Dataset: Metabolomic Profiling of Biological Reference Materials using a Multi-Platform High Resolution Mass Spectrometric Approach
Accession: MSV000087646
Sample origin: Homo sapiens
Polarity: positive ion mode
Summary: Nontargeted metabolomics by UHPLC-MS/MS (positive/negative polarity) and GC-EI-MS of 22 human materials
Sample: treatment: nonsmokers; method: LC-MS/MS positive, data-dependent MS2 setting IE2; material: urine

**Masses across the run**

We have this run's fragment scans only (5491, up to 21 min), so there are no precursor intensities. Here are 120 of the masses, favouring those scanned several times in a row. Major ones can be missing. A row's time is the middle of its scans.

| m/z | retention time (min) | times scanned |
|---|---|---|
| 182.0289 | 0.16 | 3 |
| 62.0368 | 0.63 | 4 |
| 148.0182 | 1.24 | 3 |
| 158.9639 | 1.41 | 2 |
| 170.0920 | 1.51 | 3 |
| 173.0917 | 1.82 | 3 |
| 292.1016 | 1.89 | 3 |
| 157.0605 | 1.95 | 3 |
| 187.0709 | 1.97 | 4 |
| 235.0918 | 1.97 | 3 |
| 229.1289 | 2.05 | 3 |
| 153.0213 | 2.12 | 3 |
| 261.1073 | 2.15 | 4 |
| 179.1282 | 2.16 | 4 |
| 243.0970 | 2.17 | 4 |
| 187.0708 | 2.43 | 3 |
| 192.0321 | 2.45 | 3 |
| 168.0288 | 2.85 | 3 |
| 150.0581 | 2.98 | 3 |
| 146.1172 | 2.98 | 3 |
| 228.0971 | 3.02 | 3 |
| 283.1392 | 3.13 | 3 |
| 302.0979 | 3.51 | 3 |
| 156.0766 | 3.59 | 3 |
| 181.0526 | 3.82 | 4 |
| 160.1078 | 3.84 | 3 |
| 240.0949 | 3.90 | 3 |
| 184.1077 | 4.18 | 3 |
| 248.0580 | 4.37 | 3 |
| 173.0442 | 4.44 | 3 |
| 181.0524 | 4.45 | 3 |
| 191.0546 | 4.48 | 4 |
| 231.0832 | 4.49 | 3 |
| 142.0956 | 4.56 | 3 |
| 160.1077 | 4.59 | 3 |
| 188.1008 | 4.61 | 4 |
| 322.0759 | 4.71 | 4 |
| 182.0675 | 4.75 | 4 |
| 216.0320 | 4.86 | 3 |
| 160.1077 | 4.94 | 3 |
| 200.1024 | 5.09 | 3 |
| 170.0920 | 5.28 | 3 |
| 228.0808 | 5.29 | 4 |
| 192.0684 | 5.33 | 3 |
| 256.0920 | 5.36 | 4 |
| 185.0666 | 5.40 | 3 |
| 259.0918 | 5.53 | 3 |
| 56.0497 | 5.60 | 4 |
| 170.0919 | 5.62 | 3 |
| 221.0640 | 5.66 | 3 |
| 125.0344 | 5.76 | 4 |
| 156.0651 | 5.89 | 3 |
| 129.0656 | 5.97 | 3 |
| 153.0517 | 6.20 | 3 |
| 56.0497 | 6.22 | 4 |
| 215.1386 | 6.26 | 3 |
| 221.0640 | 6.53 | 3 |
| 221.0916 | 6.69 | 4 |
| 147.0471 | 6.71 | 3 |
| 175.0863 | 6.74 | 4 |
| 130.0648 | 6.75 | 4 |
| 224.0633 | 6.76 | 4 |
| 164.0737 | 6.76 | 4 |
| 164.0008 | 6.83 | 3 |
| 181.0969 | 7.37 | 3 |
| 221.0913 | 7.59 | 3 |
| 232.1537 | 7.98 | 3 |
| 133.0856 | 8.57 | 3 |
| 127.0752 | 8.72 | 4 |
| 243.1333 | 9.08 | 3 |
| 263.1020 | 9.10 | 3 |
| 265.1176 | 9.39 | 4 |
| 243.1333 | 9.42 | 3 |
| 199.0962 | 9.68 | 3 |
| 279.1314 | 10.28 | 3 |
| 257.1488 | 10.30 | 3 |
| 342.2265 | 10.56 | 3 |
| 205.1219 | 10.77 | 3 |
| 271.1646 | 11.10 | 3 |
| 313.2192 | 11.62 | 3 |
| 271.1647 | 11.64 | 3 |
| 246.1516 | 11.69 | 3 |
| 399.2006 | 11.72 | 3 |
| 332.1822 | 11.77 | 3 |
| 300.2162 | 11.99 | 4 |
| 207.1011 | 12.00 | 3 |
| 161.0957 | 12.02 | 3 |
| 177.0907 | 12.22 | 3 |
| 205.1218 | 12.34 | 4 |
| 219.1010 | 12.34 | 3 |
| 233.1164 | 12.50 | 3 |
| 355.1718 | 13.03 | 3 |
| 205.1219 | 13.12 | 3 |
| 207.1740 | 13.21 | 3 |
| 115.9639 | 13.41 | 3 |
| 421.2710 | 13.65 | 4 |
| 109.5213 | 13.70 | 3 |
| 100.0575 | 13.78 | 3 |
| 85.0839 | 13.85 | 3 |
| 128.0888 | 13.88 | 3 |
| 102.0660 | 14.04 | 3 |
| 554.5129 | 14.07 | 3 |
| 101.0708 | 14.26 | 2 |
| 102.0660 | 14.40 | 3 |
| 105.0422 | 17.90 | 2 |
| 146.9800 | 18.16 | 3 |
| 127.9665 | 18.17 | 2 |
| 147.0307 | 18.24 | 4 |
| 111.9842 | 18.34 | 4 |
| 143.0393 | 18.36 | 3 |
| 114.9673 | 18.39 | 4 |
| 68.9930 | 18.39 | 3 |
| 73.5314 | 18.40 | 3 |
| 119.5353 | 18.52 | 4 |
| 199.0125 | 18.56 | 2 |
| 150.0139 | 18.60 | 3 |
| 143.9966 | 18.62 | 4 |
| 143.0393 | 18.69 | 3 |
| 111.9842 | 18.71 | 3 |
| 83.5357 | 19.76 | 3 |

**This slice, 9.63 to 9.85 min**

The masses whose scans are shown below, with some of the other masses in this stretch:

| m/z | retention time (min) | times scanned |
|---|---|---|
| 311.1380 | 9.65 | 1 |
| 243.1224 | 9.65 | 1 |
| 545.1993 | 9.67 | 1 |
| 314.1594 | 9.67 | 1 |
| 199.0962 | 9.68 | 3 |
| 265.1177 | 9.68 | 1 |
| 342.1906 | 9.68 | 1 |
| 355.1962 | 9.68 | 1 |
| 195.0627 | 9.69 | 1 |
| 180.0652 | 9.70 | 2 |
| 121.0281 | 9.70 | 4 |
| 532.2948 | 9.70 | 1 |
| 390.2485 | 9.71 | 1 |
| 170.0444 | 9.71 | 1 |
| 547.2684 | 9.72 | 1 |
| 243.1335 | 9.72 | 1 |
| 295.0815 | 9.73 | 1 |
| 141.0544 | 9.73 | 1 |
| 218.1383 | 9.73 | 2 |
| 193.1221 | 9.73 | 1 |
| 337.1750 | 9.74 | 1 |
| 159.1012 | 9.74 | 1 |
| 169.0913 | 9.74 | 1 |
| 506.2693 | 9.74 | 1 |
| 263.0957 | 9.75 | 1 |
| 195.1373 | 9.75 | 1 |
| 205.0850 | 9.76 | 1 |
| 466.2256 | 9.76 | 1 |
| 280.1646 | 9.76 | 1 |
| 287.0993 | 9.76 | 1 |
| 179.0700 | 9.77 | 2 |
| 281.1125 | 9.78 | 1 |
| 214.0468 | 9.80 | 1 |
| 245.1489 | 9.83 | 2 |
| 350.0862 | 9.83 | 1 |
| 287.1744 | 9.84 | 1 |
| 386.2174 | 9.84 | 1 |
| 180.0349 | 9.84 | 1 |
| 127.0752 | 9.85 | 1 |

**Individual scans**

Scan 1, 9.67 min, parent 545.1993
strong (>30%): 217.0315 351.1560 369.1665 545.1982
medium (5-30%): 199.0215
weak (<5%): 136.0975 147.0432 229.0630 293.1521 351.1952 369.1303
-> Ion C26H34NaO11+, likely [M+Na]+ of C26H34O11; structure open.
Fragment ions:
545.1982 C26H34NaO11+ (precursor)
369.1665 C20H26NaO5+
351.1560 C20H24NaO4+
217.0315 C6H10NaO7+
199.0215 C6H8NaO6+
147.0432 C9H7O2+

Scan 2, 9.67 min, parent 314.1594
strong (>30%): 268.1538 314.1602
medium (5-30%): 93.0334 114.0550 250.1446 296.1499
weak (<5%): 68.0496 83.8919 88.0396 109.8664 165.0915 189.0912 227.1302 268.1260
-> Ion C15H24NO6+, likely [M+H]+ of C15H23NO6; structure open. Likely class: Carboxylic acids and derivatives.
Fragment ions:
314.1602 C15H24NO6+ (precursor)
268.1538 C14H22NO4+ (CH2O2 lost)
165.0915 C10H13O2+
114.0550 C5H8NO2+
93.0334 C6H5O+
88.0396 C3H6NO2+
Possible structures for C15H23NO6 [M+H]+ (probability):
16% CC(=CCCC(C)C(=O)O)C1CNC(C(=O)O)C1CC(=O)O
84% something else

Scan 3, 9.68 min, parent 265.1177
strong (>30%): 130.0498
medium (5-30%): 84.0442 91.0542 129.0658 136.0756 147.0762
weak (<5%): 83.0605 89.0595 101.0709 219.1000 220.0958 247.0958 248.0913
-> [M+H]+, C13H16N2O4, C(O)(Cc1ccccc1)=NC(CCC(=N)O)C(=O)O, Phenylacetylglutamine [level 2]. (Carboxylic acids and derivatives).
Fragment ions:
248.0913 C13H14NO4+ (NH3 lost)
147.0762 C5H11N2O3+
136.0756 C8H10NO+ from *N=C(O)Cc1ccccc1
130.0498 C5H8NO3+ from *C(CCC(=N)O)C(=O)O
129.0658 C5H9N2O2+
101.0709 C4H9N2O+
91.0542 C7H7+ benzyl/tropylium
84.0442 C4H6NO+
83.0605 C4H7N2+

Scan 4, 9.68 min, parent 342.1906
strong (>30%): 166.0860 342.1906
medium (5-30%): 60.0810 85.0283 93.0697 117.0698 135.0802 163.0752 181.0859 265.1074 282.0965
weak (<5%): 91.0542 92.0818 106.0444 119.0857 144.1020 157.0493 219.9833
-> CAR 10:3;O2, C17H27NO6, [M+H]+; acylcarnitine by its class-specific fragments.
Fragment ions:
342.1906 C17H28NO6+ (precursor)
265.1074 C14H17O5+
181.0859 C10H13O3+
166.0860 C9H12NO2+
163.0752 C10H11O2+
157.0493 C7H9O4+
144.1020 C7H14NO2+
135.0802 C9H11O+
119.0857 C9H11+
117.0698 C9H9+
93.0697 C7H9+
91.0542 C7H7+
85.0283 C4H5O2+
60.0810 C3H10N+

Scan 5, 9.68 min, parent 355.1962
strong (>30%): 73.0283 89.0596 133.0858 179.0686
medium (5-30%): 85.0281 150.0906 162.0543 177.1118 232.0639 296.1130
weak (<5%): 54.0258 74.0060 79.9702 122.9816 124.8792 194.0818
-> Tentative composition C15H31O9+. Another ion of the same compound would help confirm this.
Fragment ions:
177.1118 C8H17O4+
133.0858 C6H13O3+
89.0596 C4H9O2+
85.0281 C4H5O2+
73.0283 C3H5O2+

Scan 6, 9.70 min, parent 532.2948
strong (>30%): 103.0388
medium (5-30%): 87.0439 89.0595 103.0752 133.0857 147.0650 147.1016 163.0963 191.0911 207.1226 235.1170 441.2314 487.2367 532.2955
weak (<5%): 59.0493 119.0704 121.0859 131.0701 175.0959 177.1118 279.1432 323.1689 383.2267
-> Ion C22H46NO13+, likely [M+NH4]+ of C22H42O13; structure open. Likely class: Carboxylic acids and derivatives.
Fragment ions:
532.2955 C22H46NO13+ (precursor)
487.2367 C20H39O13+ (C2H7N lost)
441.2314 C19H37O11+ (C3H9NO2 lost)
279.1432 C12H23O7+
235.1170 C10H19O6+
207.1226 C9H19O5+
191.0911 C8H15O5+
177.1118 C8H17O4+
163.0963 C7H15O4+
147.1016 C7H15O3+
147.0650 C6H11O4+
133.0857 C6H13O3+
131.0701 C6H11O3+
103.0752 C5H11O2+
103.0388 C4H7O3+
89.0595 C4H9O2+
87.0439 C4H7O2+
Possible structures for C22H42O13 [M+NH4]+ (probability):
21% COC(=O)CCOCCOCCOCCOCCOCCOCCOCCOCCOCC(=O)O
18% O=CCOCCOCCOCCOCCOCCOCCOCCOCCOCCOCC(=O)O
6% COC(=O)COCCOCCOCCOCCOCCOCCOCCOCCOCC(=O)OC
6% CC(=O)OCCOCCOCCOCCOCCOCCOCCOCCOCCOCC(=O)O
49% something else

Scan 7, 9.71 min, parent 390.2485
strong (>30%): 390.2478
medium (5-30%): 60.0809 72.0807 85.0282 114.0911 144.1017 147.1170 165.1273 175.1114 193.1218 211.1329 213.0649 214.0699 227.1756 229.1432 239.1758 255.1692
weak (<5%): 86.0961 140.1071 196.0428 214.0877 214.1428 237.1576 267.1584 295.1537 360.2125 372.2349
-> Low-mass fragments fit 165.1273 C11H17O+, 147.1170 C11H15+, 144.1017 C7H14NO2+, 140.1071 C8H14NO+, 114.0911 C6H12NO+, 86.0961 C5H12N+, 85.0282 C4H5O2+, 72.0807 C4H10N+, 60.0809 C3H10N+. No formula scored well. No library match.

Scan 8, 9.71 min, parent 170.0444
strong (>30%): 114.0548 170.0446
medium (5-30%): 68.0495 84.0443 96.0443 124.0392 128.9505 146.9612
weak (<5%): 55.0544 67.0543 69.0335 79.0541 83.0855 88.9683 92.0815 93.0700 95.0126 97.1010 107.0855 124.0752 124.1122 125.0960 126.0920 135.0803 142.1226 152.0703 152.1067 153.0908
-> Ion formula C7H8NO4+; adduct and structure open.
Fragment ions:
170.0446 C7H8NO4+ (precursor)
124.0392 C6H6NO2+ (CH2O2 lost)
114.0548 C5H8NO2+ (C2O2 lost)
96.0443 C5H6NO+ (C2H2O3 lost)
95.0126 C5H3O2+ (C2H5NO2 lost)
84.0443 C4H6NO+ (C3H2O3 lost)
68.0495 C4H6N+

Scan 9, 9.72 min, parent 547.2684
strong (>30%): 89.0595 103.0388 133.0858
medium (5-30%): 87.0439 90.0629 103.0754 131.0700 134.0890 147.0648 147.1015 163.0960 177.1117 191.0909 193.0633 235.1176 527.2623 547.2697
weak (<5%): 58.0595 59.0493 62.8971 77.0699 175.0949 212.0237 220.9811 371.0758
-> Mass differences fit HF to 527.2623. Low-mass fragments fit 147.1015 C7H15O3+, 133.0858 C6H13O3+, 131.0700 C6H11O3+, 103.0754 C5H11O2+, 103.0388 C4H7O3+, 89.0595 C4H9O2+, 87.0439 C4H7O2+. No formula scored well. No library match.

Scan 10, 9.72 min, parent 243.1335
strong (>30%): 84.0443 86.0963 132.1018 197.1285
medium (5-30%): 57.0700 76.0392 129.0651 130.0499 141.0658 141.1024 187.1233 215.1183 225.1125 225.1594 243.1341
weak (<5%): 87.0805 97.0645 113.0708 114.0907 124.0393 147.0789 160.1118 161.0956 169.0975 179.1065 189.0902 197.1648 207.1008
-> Ion formula C11H19N2O4+; adduct and structure open. Likely class: Carboxylic acids and derivatives.
Fragment ions:
243.1341 C11H19N2O4+ (precursor)
197.1285 C10H17N2O2+ (CH2O2 lost)
141.1024 C7H13N2O+
141.0658 C6H9N2O2+
132.1018 C6H14NO2+
130.0499 C5H8NO3+
129.0651 C5H9N2O2+
97.0645 C6H9O+
86.0963 C5H12N+
84.0443 C4H6NO+
76.0392 C2H6NO2+
57.0700 C4H9+

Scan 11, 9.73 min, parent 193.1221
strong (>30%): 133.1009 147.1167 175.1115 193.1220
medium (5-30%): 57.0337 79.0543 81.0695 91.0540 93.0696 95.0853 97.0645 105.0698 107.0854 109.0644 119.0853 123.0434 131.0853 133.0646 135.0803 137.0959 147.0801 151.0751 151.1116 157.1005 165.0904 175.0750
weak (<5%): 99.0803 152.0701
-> Ion formula C12H17O2+; adduct and structure open.
Fragment ions:
193.1220 C12H17O2+ (precursor)
175.1115 C12H15O+ (H2O lost)
165.0904 C10H13O2+ (C2H4 lost)
157.1005 C12H13+ (2 H2O lost)
151.1116 C10H15O+ (C2H2O lost)
151.0751 C9H11O2+ (C3H6 lost)
147.1167 C11H15+ (CH2O2 lost)
147.0801 C10H11O+ (C2H6O lost)
137.0959 C9H13O+ (C3H4O lost)
135.0803 C9H11O+ (C3H6O lost)
133.1009 C10H13+ (C2H4O2 lost)
133.0646 C9H9O+ (C3H8O lost)
131.0853 C10H11+ (C2H6O2 lost)
123.0434 C7H7O2+ (C5H10 lost)
119.0853 C9H11+ (C3H6O2 lost)
109.0644 C7H9O+ (C5H8O lost)
107.0854 C8H11+ (C4H6O2 lost)
105.0698 C8H9+ (C4H8O2 lost)
99.0803 C6H11O+ (C6H6O lost)
97.0645 C6H9O+ (C6H8O lost)
95.0853 C7H11+ (C5H6O2 lost)
93.0696 C7H9+
91.0540 C7H7+
81.0695 C6H9+
79.0543 C6H7+
57.0337 C3H5O+

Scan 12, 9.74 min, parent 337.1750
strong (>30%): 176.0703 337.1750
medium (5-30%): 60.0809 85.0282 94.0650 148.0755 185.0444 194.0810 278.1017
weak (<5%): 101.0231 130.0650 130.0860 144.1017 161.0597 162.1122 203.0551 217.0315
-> Ion C17H25N2O5+, likely [M+H]+ of C17H24N2O5; structure open.
Fragment ions:
337.1750 C17H25N2O5+ (precursor)
278.1017 C14H16NO5+ (C3H9N lost)
194.0810 C10H12NO3+
185.0444 C8H9O5+
176.0703 C10H10NO2+
148.0755 C9H10NO+
144.1017 C7H14NO2+
130.0860 C6H12NO2+
94.0650 C6H8N+
85.0282 C4H5O2+
60.0809 C3H10N+
Possible structures for C17H24N2O5 [M+H]+ (probability):
22% C[N+](C)(C)CC(CC(=O)[O-])OC(=O)CCC(=O)Nc1ccccc1 (in silico)
78% something else

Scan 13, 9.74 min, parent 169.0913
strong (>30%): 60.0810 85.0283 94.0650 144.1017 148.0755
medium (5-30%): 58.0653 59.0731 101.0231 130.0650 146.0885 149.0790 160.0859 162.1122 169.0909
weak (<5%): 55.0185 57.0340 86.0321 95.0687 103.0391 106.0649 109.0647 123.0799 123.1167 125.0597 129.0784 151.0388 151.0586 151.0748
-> Low-mass fragments fit 94.0650 C6H8N+. No formula scored well. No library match.

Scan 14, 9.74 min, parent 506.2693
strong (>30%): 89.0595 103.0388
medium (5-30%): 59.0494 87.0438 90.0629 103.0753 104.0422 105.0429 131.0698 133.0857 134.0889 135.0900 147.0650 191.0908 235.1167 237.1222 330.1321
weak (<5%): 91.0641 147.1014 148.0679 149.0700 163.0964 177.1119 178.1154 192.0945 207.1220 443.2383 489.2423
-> Tentative formulas, best first: C22H40N3O10+ 0.56. Under C22H40N3O10+: fragment formulas: 443.2383 C21H35N2O8+, 237.1222 C12H17N2O3+, 235.1167 C10H19O6+, 191.0908 C8H15O5+, 177.1119 C8H17O4+, 163.0964 C7H15O4+, 147.1014 C7H15O3+, 147.0650 C6H11O4+, 133.0857 C6H13O3+, 131.0698 C6H11O3+, 103.0753 C5H11O2+, 103.0388 C4H7O3+, 89.0595 C4H9O2+, 87.0438 C4H7O2+, 59.0494 C3H7O+. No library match.

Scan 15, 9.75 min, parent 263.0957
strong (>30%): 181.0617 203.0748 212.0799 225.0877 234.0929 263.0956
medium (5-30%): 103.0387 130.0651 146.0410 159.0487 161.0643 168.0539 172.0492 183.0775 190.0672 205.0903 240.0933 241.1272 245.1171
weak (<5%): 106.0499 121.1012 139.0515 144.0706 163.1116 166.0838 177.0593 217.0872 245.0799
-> Mass differences fit C2H4O2 to 203.0748. Low-mass fragments fit 130.0651 C9H8N+, 121.1012 C9H13+, 106.0499 C3H8NO3+, 103.0387 C4H7O3+. No formula scored well. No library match.

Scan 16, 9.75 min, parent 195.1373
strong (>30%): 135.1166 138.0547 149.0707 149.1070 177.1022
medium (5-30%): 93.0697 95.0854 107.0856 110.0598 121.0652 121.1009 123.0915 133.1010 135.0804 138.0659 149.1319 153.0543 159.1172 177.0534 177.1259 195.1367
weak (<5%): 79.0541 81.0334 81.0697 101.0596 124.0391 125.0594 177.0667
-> Tentative composition C12H19O2+.

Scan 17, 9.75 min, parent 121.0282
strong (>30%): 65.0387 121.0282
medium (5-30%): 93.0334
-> Ion formula C7H5O2+; adduct and structure open.
Fragment ions:
121.0282 C7H5O2+ (precursor)
93.0334 C6H5O+ (CO lost)
65.0387 C5H5+ (C2O2 lost)

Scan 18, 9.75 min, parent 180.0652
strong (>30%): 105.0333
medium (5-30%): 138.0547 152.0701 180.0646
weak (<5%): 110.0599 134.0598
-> Ion formula C9H10NO3+; adduct and structure open. Likely class: Benzene and substituted derivatives.
Fragment ions:
180.0646 C9H10NO3+ (precursor)
152.0701 C8H10NO2+ (CO lost)
138.0547 C7H8NO2+ (C2H2O lost)
110.0599 C6H8NO+ (C3H2O2 lost)
105.0333 C7H5O+ (C2H5NO2 lost)

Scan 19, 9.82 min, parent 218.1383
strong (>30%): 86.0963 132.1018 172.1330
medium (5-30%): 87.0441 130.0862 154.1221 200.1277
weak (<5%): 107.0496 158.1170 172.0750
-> Ion formula C10H20NO4+; adduct and structure open. Likely class: Carboxylic acids and derivatives.
Fragment ions:
200.1277 C10H18NO3+ (H2O lost)
172.1330 C9H18NO2+ (CH2O2 lost)
154.1221 C9H16NO+ (CH2O2 + H2O lost)
132.1018 C6H14NO2+ (C4H6O2 lost)
130.0862 C6H12NO2+ (C4H8O2 lost)
87.0441 C4H7O2+
86.0963 C5H12N+

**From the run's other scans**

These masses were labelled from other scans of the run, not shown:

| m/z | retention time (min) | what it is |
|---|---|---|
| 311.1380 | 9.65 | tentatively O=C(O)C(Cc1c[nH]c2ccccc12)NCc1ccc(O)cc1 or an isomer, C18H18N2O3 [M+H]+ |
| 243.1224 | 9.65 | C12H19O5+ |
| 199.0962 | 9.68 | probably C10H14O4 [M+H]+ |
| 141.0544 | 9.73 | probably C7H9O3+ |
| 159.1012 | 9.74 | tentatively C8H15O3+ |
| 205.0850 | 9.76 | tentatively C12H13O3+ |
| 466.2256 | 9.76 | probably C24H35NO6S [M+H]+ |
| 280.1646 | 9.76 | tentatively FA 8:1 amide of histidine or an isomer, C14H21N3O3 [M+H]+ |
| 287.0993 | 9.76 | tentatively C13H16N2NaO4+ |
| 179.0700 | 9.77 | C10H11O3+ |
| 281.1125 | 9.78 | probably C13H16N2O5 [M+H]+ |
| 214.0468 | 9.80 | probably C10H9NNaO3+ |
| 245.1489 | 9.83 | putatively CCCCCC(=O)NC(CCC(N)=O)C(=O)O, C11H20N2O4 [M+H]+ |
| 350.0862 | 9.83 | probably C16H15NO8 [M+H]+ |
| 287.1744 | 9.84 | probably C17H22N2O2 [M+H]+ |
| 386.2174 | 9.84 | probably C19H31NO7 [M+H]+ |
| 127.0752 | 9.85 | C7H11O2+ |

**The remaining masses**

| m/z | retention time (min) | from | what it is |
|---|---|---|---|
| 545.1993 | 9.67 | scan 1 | probably C26H34O11 [M+Na]+ |
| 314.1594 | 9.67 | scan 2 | probably C15H23NO6 [M+H]+ |
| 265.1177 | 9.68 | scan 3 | putatively Phenylacetylglutamine, C13H16N2O4 [M+H]+ |
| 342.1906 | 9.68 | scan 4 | CAR 10:3;O2, C17H27NO6 [M+H]+ |
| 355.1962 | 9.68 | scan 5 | tentatively C15H31O9+ |
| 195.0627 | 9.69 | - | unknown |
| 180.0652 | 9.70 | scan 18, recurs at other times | C9H10NO3+ (perhaps background, or a peak's tail) |
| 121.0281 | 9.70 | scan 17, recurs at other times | C7H5O2+ (perhaps background, or a peak's tail) |
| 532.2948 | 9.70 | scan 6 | probably C22H42O13 [M+NH4]+ |
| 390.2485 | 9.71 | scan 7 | unknown |
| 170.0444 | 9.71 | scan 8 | C7H8NO4+ |
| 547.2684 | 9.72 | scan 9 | unknown |
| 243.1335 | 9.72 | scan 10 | C11H19N2O4+ |
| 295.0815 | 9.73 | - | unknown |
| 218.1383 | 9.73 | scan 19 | C10H20NO4+ |
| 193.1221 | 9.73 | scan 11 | C12H17O2+ |
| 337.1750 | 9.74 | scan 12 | probably C17H24N2O5 [M+H]+ |
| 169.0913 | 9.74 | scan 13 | unknown |
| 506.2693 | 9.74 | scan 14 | unknown |
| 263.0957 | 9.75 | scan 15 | unknown |
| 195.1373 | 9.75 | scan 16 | tentatively C12H19O2+ |
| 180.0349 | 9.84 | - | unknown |